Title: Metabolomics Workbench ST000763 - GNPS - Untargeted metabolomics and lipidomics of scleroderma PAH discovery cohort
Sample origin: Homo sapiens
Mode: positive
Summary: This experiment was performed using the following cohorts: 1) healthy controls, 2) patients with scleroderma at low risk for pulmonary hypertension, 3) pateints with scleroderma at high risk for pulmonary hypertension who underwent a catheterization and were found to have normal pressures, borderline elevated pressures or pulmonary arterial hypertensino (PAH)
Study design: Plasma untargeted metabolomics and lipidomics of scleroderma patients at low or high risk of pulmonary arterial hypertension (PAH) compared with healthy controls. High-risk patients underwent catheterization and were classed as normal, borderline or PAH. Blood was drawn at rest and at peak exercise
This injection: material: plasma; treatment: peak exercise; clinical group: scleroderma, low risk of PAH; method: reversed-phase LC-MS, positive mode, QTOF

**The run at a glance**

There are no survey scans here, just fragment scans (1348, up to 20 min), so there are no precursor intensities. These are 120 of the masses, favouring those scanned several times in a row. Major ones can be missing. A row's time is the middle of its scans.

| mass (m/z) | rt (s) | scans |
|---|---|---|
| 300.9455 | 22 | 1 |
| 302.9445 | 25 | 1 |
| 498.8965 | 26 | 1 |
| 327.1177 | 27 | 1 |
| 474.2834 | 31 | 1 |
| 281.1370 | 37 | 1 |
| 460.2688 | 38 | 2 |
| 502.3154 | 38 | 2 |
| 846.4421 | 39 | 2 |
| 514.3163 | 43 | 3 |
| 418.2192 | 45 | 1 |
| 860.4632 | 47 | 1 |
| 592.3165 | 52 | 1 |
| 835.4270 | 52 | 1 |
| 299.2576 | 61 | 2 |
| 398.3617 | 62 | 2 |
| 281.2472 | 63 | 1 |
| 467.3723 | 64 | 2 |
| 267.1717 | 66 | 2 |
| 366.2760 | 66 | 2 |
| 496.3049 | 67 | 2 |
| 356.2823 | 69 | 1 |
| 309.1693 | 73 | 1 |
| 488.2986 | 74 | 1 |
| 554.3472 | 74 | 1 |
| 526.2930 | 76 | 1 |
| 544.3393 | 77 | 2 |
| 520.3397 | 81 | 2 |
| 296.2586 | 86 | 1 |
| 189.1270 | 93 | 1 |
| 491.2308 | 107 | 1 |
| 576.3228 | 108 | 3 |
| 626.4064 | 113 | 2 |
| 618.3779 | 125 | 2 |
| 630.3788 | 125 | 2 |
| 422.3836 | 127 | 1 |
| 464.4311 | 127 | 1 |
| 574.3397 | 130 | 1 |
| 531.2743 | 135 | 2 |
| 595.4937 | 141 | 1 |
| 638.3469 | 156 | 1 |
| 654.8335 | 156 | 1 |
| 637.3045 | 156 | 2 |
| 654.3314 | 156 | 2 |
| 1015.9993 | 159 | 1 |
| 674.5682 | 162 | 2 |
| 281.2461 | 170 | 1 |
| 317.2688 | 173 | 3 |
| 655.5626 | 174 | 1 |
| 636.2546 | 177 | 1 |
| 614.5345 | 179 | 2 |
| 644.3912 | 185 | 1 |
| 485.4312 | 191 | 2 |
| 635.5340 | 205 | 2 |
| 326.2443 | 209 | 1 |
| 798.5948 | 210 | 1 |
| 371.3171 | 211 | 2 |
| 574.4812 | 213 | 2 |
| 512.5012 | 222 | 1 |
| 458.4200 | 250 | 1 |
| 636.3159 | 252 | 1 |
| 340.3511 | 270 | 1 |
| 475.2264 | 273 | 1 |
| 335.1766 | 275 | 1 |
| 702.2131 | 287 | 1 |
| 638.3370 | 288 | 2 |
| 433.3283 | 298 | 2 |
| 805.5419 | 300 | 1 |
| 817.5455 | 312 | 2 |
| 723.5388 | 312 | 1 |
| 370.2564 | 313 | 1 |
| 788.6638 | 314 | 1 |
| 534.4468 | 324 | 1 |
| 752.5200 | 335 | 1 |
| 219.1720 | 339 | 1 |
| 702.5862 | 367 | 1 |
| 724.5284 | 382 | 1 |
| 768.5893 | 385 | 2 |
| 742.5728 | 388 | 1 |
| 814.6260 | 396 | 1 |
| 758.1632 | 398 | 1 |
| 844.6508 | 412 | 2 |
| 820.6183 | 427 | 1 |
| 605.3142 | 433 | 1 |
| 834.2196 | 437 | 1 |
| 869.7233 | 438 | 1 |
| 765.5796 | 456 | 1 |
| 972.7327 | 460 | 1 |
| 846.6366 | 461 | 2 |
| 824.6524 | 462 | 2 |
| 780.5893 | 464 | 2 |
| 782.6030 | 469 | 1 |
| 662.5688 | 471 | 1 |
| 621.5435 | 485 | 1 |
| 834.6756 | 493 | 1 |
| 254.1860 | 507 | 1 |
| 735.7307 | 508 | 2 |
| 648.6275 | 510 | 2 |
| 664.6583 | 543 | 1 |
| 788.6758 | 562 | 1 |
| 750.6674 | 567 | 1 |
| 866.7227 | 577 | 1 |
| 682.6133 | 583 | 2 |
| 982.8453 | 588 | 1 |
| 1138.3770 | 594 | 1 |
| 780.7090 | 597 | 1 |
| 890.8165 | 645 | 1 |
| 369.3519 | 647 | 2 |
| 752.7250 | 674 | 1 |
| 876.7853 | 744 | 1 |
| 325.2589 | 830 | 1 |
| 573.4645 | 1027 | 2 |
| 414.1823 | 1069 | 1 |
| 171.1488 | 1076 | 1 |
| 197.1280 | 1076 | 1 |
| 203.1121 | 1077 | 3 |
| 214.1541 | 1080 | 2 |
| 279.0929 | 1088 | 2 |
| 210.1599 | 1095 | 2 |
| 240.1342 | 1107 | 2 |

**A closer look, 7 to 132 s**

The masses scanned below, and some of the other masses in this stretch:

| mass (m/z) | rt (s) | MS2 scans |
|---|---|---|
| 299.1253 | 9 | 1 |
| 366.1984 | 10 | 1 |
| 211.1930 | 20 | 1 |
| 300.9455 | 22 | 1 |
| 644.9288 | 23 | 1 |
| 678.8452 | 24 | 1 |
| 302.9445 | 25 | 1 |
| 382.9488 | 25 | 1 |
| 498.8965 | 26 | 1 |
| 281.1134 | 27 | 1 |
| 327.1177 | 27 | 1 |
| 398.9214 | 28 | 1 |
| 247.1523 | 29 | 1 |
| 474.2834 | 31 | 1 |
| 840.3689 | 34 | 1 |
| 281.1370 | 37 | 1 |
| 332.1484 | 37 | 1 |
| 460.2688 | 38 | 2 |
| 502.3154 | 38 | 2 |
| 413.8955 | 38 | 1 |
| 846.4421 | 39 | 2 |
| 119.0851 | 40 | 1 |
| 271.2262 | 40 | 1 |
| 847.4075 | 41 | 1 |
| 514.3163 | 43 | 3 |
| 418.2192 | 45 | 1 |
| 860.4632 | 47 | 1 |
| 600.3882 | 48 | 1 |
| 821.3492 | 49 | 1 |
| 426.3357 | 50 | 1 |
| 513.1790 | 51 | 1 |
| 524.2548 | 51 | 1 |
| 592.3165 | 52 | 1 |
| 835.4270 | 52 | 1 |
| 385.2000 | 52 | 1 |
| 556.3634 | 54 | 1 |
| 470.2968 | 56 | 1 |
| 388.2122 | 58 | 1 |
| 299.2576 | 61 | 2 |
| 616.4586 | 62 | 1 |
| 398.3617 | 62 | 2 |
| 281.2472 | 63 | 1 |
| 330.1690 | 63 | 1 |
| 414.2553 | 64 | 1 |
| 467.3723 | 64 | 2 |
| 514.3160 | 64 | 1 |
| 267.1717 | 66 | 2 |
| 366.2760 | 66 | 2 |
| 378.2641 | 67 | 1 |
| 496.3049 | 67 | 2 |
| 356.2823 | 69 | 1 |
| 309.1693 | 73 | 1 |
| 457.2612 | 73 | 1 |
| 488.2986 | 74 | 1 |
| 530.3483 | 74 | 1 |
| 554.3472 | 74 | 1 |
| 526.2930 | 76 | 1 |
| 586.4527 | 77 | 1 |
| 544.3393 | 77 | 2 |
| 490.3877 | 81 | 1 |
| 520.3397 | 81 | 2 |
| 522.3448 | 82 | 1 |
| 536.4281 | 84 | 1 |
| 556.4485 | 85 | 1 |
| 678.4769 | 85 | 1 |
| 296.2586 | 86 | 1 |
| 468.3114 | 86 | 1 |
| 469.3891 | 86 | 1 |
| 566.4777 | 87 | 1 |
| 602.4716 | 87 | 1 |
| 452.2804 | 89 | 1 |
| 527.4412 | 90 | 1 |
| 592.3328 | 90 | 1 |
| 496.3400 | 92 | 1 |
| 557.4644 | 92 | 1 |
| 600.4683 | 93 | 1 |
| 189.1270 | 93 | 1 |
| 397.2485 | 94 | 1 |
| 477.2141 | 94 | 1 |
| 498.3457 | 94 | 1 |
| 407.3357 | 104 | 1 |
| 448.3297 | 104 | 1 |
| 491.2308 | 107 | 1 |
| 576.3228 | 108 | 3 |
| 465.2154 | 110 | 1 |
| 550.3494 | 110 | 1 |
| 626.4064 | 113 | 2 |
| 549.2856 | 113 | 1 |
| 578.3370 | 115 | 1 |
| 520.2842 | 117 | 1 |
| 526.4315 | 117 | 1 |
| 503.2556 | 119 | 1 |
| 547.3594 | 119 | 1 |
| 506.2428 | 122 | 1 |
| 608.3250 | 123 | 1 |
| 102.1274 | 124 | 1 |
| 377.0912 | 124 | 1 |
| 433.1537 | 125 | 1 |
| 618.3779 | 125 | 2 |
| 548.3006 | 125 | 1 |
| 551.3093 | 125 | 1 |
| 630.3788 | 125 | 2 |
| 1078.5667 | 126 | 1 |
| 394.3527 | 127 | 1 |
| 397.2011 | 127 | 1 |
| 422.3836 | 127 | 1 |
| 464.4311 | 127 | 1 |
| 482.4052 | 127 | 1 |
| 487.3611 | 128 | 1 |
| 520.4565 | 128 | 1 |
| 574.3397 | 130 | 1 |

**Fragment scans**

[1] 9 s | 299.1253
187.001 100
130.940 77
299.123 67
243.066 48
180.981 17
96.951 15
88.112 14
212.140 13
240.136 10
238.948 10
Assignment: Low-mass fragments fit 88.112 C5H14N+.

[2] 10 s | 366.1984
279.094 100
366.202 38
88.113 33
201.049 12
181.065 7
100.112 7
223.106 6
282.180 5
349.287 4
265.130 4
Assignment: Low-mass fragments fit 100.112 C6H14N+, 88.113 C5H14N+.

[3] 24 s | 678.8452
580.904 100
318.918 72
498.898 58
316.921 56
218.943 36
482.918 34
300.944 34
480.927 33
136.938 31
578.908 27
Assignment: Reads as inorganic or metal-containing ion. Estimated probability 0.80.

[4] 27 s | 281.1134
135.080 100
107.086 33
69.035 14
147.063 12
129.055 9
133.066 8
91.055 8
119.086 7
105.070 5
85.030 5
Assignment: Low-mass fragments fit 129.055 C6H9O3+, 119.086 C9H11+, 107.086 C8H11+, 105.070 C8H9+, 91.055 C7H7+.

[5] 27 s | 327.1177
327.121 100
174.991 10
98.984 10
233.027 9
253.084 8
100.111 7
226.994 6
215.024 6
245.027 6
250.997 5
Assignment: Ion formula probably C14H19N2O7+. This spectrum alone may not be enough to confirm it.

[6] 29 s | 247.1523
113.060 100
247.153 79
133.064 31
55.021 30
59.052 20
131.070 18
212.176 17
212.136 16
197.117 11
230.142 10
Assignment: Likely formula C12H22O5 ([M+H]+, ion C12H23O5+). Estimated probability 0.92.
Annotated peaks: m/z 113.060 C6H9O2+; m/z 131.070 C6H11O3+; m/z 197.117 C11H17O3+; m/z 247.153 C12H23O5+ (precursor)

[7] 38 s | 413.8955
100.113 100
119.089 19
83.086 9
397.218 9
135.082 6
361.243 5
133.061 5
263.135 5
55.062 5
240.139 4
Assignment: Reads as inorganic or metal-containing ion. A better scan would help confirm this. Estimated probability 0.75.

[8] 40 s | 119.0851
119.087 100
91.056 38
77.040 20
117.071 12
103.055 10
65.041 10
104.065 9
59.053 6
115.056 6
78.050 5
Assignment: Composition C9H11+; not identified further. May be an in-source fragment.

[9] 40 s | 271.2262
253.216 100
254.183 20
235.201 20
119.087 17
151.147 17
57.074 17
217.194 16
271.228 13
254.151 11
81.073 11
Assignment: Composition C16H31O3+; not identified further. A better scan would help confirm this.

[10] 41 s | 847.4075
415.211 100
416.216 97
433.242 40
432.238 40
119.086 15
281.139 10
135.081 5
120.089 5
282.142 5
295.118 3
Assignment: Low-mass fragments fit 135.081 C9H11O+, 119.086 C9H11+.

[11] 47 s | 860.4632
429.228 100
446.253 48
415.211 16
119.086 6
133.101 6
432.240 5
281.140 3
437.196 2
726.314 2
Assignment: Low-mass fragments fit 133.101 C10H13+, 119.086 C9H11+.

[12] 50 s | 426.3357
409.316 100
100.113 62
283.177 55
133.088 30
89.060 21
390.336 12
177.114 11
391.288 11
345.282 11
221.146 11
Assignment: Low-mass fragments fit 100.113 C6H14N+, 89.060 C4H9O2+.

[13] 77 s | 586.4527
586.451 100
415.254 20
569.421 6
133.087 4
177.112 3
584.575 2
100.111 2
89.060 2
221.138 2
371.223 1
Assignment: Ion formula probably C29H64NO10+. This spectrum alone may not be enough to confirm it. Estimated probability 0.64.
Candidates for C29H60O10 [M+NH4]+, with the chance of each: CCOCC(C)OCC(C)OCC(C)OCC(C)OCC(C)OCC(C)OCC(C)OCC(C)OCC(C)O, p=0.19; CCOC(C)COC(C)COC(C)COC(C)COC(C)COC(C)COC(C)COC(C)COC(C)CO, p=0.14; not listed, p=0.67
Annotated peaks: m/z 89.060 C4H9O2+; m/z 133.087 C6H13O3+; m/z 177.112 C8H17O4+; m/z 221.138 C10H21O5+; m/z 415.254 C18H39O10+; m/z 586.451 C29H64NO10+ (precursor)

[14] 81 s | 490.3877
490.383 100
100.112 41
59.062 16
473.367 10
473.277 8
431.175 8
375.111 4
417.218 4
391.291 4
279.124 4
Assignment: Low-mass fragments fit 100.112 C6H14N+.

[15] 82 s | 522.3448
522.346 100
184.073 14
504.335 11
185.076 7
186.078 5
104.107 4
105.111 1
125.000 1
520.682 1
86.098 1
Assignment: Losses from the precursor: H2O to 504.335. Low-mass fragments fit 104.107 C5H14NO+.

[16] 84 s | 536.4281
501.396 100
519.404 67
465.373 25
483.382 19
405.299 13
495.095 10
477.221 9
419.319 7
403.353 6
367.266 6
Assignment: Likely formula C32H54O5 ([M+NH4]+, ion C32H58NO5+). Estimated probability 0.76.
Annotated peaks: m/z 405.299 C25H41O4+; m/z 465.373 C32H49O2+; m/z 483.382 C32H51O3+ (2 H2O + NH3 lost); m/z 501.396 C32H53O4+ (H2O + NH3 lost); m/z 519.404 C32H55O5+ (NH3 lost)

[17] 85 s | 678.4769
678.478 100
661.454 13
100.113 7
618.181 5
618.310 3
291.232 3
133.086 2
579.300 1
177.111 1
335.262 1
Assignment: Tentatively CCCCCCCCCc1ccc(OCCOCCOCCOCCOCCOCCOCCOCCOCCOCCO)cc1 or a related isomer (C35H64O11, [M+NH4]+). Estimated probability 0.50.
Candidates for C35H64O11 [M+NH4]+, with the chance of each: CCCCCCCCCc1ccc(OCCOCCOCCOCCOCCOCCOCCOCCOCCOCCO)cc1, p=0.42; CCCCCCCCCc1ccccc1OCCOCCOCCOCCOCCOCCOCCOCCOCCOCCO, p=0.10; CCCCCCC(C)(C)c1ccc(OCCOCCOCCOCCOCCOCCOCCOCCOCCOCCO)cc1, p=0.06; CCC(C)CCC(CC)c1ccc(OCCOCCOCCOCCOCCOCCOCCOCCOCCOCCO)cc1, p=0.05; CC(C)CCCCCCc1ccc(OCCOCCOCCOCCOCCOCCOCCOCCOCCOCCO)cc1, p=0.04; not listed, p=0.33
Annotated peaks: m/z 133.086 C6H13O3+; m/z 291.232 C19H31O2+; m/z 661.454 C35H65O11+ (NH3 lost); m/z 678.478 C35H68NO11+ (precursor)

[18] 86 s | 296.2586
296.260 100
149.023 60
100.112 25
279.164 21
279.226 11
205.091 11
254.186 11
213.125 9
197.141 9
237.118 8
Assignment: Ion formula probably C18H34NO2+.

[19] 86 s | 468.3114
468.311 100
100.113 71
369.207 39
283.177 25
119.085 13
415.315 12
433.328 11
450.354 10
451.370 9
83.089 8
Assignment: Low-mass fragments fit 119.085 C9H11+, 100.113 C6H14N+.

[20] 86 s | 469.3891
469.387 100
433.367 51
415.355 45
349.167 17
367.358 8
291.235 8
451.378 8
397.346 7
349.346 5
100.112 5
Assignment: Losses from the precursor: H2O to 451.378. Low-mass fragments fit 100.112 C6H14N+.

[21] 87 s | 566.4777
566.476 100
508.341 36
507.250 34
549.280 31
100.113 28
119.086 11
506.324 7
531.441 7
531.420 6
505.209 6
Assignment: Ion formula probably C34H64NO5+. This spectrum alone may not be enough to confirm it.

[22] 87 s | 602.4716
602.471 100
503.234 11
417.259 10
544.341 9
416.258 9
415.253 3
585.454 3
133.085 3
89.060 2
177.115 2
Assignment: Low-mass fragments fit 89.060 C4H9O2+.

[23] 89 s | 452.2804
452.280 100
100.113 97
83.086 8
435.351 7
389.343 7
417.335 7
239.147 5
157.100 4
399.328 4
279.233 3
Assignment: Low-mass fragments fit 100.113 C6H14N+, 83.086 C6H11+.

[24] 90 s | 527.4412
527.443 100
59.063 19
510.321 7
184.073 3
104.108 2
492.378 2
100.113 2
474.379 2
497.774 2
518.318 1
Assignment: Low-mass fragments fit 104.108 C5H14NO+, 100.113 C6H14N+.

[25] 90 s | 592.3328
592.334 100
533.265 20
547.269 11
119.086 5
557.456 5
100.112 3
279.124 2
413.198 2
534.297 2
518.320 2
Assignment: Low-mass fragments fit 119.086 C9H11+, 100.112 C6H14N+.

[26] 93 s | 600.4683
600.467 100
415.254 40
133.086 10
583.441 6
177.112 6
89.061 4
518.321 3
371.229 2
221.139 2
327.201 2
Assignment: Tentatively Polidocanol, CCCCCCCCCCCCOCCOCCOCCOCCOCCOCCOCCOCCOCCO or a related isomer (C30H62O10, [M+NH4]+). Estimated probability 0.66.
Annotated peaks: m/z 89.061 C4H9O2+; m/z 133.086 C6H13O3+; m/z 177.112 C8H17O4+; m/z 221.139 C10H21O5+; m/z 371.229 C16H35O9+; m/z 415.254 C18H39O10+; m/z 583.441 C30H63O10+ (NH3 lost); m/z 600.467 C30H66NO10+ (precursor)

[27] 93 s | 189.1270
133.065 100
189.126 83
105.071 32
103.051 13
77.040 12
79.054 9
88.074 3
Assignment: Losses from the precursor: C4H8 to 133.065. Low-mass fragments fit 79.054 C6H7+, 77.040 C6H5+.

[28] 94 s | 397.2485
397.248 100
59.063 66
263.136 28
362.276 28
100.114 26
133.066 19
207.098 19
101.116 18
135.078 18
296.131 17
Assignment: Unassigned.

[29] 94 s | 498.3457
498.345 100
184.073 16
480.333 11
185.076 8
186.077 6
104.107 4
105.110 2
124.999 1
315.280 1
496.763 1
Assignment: Ion formula probably C24H51NO7P+. Estimated probability 0.87. Class: Glycerophospholipids. What was isolated is the M+2 isotope of that ion.

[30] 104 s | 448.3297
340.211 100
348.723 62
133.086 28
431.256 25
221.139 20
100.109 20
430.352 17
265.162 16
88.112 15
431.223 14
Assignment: Low-mass fragments fit 88.112 C5H14N+.

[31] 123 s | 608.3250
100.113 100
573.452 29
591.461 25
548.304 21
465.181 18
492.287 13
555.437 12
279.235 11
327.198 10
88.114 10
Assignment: Losses from the precursor: C2H4O2 to 548.304. Low-mass fragments fit 100.113 C6H14N+.

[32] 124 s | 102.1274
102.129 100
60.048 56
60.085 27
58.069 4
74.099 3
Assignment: Ion formula probably C6H16N+.

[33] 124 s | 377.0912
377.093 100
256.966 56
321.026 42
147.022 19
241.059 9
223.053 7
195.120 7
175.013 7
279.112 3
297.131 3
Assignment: Probably not a sample metabolite as such: iron adduct ion, FeC17H23NO5+. Estimated probability 0.82.

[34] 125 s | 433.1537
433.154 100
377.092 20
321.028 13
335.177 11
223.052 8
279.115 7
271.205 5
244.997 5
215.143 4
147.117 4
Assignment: Losses from the precursor: C4H8 to 377.092, H3PO4 to 335.177. Low-mass fragments fit 147.117 C11H15+. Tentative formulas, best first: C24H27NaO4P+, score 0.23; C21H26N2O6P+, score 0.08.

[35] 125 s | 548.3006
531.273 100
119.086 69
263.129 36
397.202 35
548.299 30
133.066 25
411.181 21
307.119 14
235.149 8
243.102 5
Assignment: Likely formula C33H38O6 ([M+NH4]+, ion C33H42NO6+). Estimated probability 0.89.
Annotated peaks: m/z 119.086 C9H11+; m/z 133.066 C9H9O+; m/z 235.149 C18H19+; m/z 243.102 C15H15O3+; m/z 263.129 C15H19O4+; m/z 307.119 C16H19O6+; m/z 397.202 C24H29O5+; m/z 411.181 C24H27O6+; m/z 531.273 C33H39O6+ (NH3 lost); m/z 548.299 C33H42NO6+ (precursor)

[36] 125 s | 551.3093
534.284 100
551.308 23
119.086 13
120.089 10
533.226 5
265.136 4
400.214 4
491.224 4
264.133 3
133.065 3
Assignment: Losses from the precursor: NH3 to 534.284. Low-mass fragments fit 119.086 C9H11+.

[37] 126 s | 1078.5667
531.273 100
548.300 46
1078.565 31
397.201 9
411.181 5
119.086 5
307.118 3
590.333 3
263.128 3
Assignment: Elutes with scan 35, and the two masses fit one molecule, C33H38O6, as [M+NH4]+ there and [2M+NH4]+ here. That would make the ion C66H80NO12+.

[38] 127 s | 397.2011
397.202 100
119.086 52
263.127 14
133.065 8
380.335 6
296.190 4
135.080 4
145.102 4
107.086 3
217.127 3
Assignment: Composition C24H29O5+; not identified further. Estimated probability 0.94.
Candidates for C24H30O6 [M+H-H2O]+, with the chance of each: Dimethyldibenzylidene sorbitol, Cc1ccc(C2OC3COC(c4ccc(C)c(C)c4)OC3C(C(O)CO)O2)cc1C, p=0.21; Cc1ccc(C)c(C2OC3COC(c4cc(C)ccc4C)OC3C(C(O)CO)O2)c1, p=0.04; not listed, p=0.75
Annotated peaks: m/z 107.086 C8H11+; m/z 119.086 C9H11+; m/z 133.065 C9H9O+; m/z 145.102 C11H13+; m/z 263.127 C15H19O4+; m/z 397.202 C24H29O5+ (precursor)

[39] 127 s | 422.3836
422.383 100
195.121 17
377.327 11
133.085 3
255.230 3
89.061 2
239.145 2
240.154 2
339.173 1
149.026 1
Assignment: Ion formula probably C23H52NO5+. A better scan would help confirm this.

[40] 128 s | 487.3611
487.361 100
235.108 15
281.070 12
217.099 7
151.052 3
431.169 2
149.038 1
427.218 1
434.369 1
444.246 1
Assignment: Composition C25H52NaO7+; not identified further. Another ion of the same compound would help confirm this.

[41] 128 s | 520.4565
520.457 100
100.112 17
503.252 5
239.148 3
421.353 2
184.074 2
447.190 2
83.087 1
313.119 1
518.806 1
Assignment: Low-mass fragments fit 100.112 C6H14N+, 83.087 C6H11+. Tentative formulas, best first: C29H62NO6+, score 0.48.

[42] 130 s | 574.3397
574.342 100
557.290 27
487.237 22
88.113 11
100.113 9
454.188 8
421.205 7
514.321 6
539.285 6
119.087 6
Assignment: Losses from the precursor: C2H4O2 to 514.321. Low-mass fragments fit 119.087 C9H11+, 100.113 C6H14N+, 88.113 C5H14N+.

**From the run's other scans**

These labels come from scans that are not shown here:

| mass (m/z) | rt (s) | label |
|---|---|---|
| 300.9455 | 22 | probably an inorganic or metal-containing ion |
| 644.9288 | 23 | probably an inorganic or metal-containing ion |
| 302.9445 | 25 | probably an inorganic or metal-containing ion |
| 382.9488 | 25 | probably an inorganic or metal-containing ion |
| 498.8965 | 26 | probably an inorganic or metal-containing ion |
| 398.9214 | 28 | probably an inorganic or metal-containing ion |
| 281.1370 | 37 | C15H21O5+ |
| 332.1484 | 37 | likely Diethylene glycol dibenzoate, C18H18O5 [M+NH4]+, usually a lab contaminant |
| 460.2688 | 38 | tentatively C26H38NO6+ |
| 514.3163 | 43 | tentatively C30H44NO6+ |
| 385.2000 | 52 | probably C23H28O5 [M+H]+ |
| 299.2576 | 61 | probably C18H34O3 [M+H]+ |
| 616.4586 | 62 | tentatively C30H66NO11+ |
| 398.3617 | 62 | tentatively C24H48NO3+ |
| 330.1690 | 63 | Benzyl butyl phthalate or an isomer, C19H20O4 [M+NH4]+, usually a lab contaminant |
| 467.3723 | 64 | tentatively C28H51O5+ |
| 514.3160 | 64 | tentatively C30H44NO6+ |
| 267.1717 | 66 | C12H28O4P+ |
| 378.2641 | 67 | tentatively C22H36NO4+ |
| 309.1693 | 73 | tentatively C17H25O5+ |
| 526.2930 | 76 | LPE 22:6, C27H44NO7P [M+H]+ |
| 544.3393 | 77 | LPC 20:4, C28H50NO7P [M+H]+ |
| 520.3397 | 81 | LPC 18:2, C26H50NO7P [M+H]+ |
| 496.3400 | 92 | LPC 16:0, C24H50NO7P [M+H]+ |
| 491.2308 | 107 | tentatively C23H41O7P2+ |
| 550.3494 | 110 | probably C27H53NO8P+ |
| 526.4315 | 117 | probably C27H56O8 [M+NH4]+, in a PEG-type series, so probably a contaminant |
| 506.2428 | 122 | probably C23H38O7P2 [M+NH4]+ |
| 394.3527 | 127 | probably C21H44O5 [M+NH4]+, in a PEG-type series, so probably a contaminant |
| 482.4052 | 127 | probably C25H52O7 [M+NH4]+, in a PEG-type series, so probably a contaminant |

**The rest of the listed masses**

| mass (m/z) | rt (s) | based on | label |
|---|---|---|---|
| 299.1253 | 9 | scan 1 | unassigned |
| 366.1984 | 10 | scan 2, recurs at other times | unassigned (perhaps background, or a peak's tail) |
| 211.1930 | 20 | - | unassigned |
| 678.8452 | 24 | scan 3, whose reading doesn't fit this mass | unassigned |
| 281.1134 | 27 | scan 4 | unassigned |
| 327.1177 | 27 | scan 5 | tentatively C14H19N2O7+ |
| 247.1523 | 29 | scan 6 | probably C12H22O5 [M+H]+ |
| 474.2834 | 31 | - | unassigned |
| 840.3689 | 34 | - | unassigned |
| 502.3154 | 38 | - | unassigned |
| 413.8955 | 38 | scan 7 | probably an inorganic or metal-containing ion |
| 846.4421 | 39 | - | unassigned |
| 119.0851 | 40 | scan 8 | probably C9H11+ |
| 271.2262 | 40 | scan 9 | probably C16H31O3+ |
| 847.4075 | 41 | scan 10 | unassigned |
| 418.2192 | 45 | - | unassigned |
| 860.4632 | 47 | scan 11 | unassigned |
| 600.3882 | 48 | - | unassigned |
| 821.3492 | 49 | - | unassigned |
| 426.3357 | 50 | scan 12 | unassigned |
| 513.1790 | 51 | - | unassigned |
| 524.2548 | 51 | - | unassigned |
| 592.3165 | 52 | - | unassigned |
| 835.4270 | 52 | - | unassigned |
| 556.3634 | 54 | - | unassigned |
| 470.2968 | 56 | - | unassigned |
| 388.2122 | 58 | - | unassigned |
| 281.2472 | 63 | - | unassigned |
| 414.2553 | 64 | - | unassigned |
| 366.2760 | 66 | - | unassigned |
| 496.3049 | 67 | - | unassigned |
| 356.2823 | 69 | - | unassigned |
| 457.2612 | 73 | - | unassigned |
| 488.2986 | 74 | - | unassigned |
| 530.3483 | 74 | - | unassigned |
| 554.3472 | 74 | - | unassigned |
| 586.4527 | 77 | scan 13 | tentatively C29H64NO10+ |
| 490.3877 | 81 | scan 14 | unassigned |
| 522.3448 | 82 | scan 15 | unassigned |
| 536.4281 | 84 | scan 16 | probably C32H54O5 [M+NH4]+ |
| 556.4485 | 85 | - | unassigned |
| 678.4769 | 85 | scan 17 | tentatively CCCCCCCCCc1ccc(OCCOCCOCCOCCOCCOCCOCCOCCOCCOCCO)cc1 or an isomer, C35H64O11 [M+NH4]+, usually a lab contaminant |
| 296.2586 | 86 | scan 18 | tentatively C18H34NO2+ |
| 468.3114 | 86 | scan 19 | unassigned |
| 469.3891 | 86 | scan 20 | unassigned |
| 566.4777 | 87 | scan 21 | tentatively C34H64NO5+ |
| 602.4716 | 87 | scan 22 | unassigned |
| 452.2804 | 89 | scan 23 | unassigned |
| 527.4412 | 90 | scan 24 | unassigned |
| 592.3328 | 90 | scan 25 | unassigned |
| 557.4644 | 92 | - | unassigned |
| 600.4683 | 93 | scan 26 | tentatively Polidocanol or an isomer, C30H62O10 [M+NH4]+, usually a lab contaminant |
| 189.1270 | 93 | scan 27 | unassigned |
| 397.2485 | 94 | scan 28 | unassigned |
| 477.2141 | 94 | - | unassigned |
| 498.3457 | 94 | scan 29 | perhaps an isotope peak of C24H51NO7P+ |
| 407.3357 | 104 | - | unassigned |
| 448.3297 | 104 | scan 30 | unassigned |
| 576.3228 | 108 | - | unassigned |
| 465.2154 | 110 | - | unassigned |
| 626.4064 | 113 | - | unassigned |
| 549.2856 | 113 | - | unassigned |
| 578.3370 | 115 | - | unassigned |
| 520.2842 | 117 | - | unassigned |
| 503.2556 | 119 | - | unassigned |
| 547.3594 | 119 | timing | probably [M+K]+ of the molecule that gives 526.4315 (C27H56O8), in a PEG-type series, so probably a contaminant |
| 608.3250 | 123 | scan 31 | unassigned |
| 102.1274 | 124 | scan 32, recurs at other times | tentatively C6H16N+ (perhaps background, or a peak's tail) |
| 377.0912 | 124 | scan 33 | probably an iron adduct ion |
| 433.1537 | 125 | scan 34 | unassigned |
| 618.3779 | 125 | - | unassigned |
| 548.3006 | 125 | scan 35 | probably C33H38O6 [M+NH4]+ |
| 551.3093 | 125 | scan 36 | unassigned |
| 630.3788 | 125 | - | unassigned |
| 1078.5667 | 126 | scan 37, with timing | probably [2M+NH4]+ of the molecule that gives 548.3006 (C33H38O6) |
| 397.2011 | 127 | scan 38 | C24H29O5+ |
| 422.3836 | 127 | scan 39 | tentatively C23H52NO5+ |
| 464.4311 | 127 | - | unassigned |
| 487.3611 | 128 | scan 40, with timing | probably [M+Na]+ of the molecule that gives 482.4052 (C25H52O7), in a PEG-type series, so probably a contaminant |
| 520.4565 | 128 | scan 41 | unassigned |
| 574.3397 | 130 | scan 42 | unassigned |

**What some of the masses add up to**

- At 117 s, 2 masses probably come from one molecule, C27H56O8, in a PEG-type series, so probably a contaminant: 526.4315 [M+NH4]+ and 547.3594 [M+K]+.
- At 125 s, 2 masses probably come from one molecule, C33H38O6: 548.3006 [M+NH4]+ and 1078.5667 [2M+NH4]+.
- At 127 s, 2 masses probably come from one molecule, C25H52O7, in a PEG-type series, so probably a contaminant: 482.4052 [M+NH4]+ and 487.3611 [M+Na]+.